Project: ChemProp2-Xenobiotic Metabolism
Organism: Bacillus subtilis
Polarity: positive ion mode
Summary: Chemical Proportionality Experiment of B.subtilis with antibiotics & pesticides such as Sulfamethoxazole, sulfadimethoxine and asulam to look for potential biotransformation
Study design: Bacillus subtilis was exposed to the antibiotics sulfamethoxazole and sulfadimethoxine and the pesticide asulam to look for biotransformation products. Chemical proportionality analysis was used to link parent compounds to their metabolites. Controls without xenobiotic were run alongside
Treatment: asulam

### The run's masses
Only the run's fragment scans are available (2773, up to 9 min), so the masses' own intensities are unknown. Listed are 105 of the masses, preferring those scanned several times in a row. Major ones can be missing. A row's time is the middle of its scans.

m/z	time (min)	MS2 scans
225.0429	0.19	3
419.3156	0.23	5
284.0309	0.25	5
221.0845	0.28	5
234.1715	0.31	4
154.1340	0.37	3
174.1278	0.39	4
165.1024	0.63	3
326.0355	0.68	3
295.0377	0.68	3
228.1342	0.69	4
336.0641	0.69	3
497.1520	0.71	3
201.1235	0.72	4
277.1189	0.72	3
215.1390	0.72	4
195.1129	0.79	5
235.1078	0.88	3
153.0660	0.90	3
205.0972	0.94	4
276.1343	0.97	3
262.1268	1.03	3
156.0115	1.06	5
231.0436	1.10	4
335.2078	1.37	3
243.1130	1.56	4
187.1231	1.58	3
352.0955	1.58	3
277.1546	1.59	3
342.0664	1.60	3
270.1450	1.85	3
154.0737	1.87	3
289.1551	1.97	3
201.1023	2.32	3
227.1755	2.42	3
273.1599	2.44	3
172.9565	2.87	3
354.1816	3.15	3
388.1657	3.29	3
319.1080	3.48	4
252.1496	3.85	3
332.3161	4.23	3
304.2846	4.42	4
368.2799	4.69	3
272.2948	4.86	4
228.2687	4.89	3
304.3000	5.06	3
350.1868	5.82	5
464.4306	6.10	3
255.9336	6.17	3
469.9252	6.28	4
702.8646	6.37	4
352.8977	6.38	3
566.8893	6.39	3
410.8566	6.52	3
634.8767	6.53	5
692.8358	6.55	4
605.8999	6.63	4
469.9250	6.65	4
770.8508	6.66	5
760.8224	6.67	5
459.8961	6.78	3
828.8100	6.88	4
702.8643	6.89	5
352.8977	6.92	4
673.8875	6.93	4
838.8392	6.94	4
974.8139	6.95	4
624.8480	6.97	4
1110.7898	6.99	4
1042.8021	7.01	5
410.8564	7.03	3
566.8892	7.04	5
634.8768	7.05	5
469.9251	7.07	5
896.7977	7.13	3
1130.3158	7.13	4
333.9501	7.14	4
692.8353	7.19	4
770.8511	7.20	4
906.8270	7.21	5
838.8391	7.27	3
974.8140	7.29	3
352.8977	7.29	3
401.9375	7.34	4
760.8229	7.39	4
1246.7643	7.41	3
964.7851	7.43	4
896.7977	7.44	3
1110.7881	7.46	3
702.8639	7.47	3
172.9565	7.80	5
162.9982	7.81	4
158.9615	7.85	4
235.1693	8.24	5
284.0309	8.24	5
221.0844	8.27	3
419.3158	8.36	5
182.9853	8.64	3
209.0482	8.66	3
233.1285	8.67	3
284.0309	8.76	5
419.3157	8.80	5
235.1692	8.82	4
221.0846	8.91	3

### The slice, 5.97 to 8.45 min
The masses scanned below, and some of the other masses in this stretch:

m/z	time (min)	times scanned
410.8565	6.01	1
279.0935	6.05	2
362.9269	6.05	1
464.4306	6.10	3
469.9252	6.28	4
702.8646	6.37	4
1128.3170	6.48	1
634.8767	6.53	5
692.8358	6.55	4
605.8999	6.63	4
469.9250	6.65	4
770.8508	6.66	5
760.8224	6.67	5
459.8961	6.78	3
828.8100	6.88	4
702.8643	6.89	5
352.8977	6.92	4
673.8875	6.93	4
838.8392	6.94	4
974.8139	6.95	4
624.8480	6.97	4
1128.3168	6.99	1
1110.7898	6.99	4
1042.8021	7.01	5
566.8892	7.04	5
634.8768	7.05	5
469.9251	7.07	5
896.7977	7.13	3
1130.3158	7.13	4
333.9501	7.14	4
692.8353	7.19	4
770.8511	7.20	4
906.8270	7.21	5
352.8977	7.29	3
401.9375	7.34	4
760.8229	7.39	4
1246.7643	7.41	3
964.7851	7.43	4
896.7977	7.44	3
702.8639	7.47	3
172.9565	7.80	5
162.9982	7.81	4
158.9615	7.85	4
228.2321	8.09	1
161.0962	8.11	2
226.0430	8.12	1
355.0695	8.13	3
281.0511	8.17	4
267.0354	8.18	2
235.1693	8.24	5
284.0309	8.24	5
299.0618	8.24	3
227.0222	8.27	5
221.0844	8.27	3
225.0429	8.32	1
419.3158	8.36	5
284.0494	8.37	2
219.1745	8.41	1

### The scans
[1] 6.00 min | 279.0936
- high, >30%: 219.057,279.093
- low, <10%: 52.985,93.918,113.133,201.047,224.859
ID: Composition C18H16OP+; not identified further. This scan alone may not settle the call.

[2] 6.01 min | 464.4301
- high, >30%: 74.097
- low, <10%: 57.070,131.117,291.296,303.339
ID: Small ions: 74.097 C4H12N+, 57.070 C4H9+. No confident formula. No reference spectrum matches.

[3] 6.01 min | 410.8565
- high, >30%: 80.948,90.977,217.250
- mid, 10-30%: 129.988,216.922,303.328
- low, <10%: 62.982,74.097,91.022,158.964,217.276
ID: Reads as inorganic or metal-containing ion.

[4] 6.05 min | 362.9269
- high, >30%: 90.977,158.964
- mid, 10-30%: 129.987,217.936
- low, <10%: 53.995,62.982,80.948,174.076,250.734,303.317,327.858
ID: Reads as salt cluster ion.

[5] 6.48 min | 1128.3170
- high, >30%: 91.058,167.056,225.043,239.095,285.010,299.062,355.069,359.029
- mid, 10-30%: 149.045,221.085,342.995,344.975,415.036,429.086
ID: Reads as siloxane background ion.

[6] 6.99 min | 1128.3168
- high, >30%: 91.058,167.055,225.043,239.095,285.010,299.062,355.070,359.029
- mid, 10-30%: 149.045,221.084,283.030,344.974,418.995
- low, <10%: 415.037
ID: Reads as siloxane background ion.

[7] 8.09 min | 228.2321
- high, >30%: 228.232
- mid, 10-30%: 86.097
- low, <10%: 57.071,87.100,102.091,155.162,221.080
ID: Tentative composition C14H30NO+. This scan alone may not settle the call.

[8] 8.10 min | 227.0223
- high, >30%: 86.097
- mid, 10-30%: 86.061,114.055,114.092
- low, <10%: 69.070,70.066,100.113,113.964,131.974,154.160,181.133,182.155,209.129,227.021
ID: Reads as inorganic or metal-containing ion. This scan alone may not settle the call.

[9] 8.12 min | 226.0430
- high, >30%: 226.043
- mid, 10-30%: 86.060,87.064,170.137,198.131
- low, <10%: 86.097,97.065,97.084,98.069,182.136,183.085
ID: No confident formula. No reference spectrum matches.

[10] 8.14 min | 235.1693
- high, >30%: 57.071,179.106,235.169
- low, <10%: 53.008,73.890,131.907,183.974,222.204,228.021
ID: Tentatively 3,5-Ditert-butyl-4-hydroxybenzaldehyde, CC(C)(C)c1cc(C=O)cc(C(C)(C)C)c1O (C15H22O2, [M+H]+).
Chance of each structure for C15H22O2 [M+H]+: 0.52 3,5-Ditert-butyl-4-hydroxybenzaldehyde, CC(C)(C)c1cc(C=O)cc(C(C)(C)C)c1O | 0.04 3,5-Di-tert-butylsalicylaldehyde, CC(C)(C)c1cc(C=O)c(O)c(C(C)(C)C)c1 | 0.44 something else
Assigned peaks: 235.169 precursor | 179.106 C11H15O2+ (loss of C4H8) | 57.071 C4H9+ (loss of C11H14O2)

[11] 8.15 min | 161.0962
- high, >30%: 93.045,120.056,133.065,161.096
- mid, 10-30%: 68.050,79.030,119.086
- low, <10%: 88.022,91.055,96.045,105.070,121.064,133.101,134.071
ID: Tentative composition C11H13O+.

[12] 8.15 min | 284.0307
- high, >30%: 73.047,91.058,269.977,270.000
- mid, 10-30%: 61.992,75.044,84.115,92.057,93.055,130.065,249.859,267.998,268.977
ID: Reads as inorganic or metal-containing ion. This scan alone may not settle the call.

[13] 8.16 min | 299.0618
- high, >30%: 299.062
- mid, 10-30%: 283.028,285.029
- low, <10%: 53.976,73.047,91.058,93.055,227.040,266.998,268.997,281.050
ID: Reads as metal adduct ion.

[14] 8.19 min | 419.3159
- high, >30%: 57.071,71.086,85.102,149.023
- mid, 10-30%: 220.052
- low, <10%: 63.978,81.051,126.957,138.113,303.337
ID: Likely formula C26H42O4 ([M+H]+, ion C26H43O4+). Likely class: Benzene and substituted derivatives.
Assigned peaks: 149.023 C8H5O3+ | 85.102 C6H13+ | 71.086 C5H11+ | 57.071 C4H9+

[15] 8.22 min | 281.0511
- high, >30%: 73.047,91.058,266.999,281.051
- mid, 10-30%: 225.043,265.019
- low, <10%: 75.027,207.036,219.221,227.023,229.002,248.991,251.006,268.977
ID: Reads as siloxane background ion.

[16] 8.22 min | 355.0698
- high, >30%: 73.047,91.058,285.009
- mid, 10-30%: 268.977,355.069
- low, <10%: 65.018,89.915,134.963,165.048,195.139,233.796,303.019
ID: Reads as siloxane background ion.

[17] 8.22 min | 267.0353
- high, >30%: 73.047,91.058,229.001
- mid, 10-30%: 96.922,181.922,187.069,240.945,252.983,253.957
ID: Reads as metal adduct ion. This scan alone may not settle the call.

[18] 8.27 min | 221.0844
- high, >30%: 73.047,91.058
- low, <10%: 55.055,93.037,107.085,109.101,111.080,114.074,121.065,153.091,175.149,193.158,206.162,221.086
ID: Reads as metal adduct ion. This scan alone may not settle the call.

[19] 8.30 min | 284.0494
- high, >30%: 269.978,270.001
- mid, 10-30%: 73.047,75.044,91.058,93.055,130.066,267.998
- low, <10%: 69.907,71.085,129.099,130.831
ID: Small ions: 130.066 C9H8N+, 93.055 C3H9O3+, 75.044 C3H7O2+, 71.085 C5H11+. No confident formula. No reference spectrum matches.

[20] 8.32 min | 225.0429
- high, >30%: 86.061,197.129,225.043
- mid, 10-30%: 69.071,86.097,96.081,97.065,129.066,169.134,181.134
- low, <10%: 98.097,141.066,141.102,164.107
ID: Small ions: 97.065 C6H9O+, 86.061 C4H8NO+. No confident formula. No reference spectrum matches.

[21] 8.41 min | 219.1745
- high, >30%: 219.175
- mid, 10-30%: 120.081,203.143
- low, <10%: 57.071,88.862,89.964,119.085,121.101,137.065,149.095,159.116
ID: Small ions: 121.101 C9H13+, 119.085 C9H11+. No confident formula. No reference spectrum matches.

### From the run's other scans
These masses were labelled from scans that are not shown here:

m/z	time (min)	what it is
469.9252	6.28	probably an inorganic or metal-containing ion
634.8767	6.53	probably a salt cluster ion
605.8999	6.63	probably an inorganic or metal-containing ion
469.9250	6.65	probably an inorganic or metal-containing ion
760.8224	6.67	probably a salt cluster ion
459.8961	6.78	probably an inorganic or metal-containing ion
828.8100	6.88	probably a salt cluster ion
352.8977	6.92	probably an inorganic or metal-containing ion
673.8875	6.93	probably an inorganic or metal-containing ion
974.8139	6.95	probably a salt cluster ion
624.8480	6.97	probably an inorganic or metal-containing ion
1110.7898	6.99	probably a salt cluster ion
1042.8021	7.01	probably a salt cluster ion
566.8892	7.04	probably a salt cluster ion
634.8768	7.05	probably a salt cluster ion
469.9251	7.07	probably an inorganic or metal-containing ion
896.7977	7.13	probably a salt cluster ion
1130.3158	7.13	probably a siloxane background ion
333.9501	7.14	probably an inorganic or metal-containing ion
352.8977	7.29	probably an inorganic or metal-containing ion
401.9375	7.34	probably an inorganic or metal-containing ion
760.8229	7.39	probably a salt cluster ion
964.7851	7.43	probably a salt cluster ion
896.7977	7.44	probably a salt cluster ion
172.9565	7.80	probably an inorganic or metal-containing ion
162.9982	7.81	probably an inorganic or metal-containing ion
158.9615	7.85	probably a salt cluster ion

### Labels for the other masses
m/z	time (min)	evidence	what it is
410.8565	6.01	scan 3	probably an inorganic or metal-containing ion
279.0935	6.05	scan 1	probably C18H16OP+
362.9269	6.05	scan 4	probably a salt cluster ion
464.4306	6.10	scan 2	no label
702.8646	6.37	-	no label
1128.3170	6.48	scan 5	probably a siloxane background ion
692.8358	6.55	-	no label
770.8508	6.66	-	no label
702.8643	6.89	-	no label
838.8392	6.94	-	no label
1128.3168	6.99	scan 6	probably a siloxane background ion
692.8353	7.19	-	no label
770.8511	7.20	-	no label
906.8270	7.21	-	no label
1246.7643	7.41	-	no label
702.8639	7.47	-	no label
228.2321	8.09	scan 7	tentatively C14H30NO+
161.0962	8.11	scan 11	tentatively C11H13O+
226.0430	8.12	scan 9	no label
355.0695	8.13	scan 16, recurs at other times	probably a siloxane background ion (perhaps background, or a peak's tail)
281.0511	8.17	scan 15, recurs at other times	probably a siloxane background ion (perhaps background, or a peak's tail)
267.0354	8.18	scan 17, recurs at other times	probably a metal adduct ion (perhaps background, or a peak's tail)
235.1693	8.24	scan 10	tentatively 3,5-Ditert-butyl-4-hydroxybenzaldehyde, C15H22O2 [M+H]+, usually a lab contaminant
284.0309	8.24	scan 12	probably an inorganic or metal-containing ion
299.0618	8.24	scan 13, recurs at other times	probably a metal adduct ion (perhaps background, or a peak's tail)
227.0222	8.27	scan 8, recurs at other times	probably an inorganic or metal-containing ion (perhaps background, or a peak's tail)
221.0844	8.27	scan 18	probably a metal adduct ion
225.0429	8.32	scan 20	no label
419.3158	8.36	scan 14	probably C26H42O4 [M+H]+
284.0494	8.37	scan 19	no label
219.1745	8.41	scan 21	no label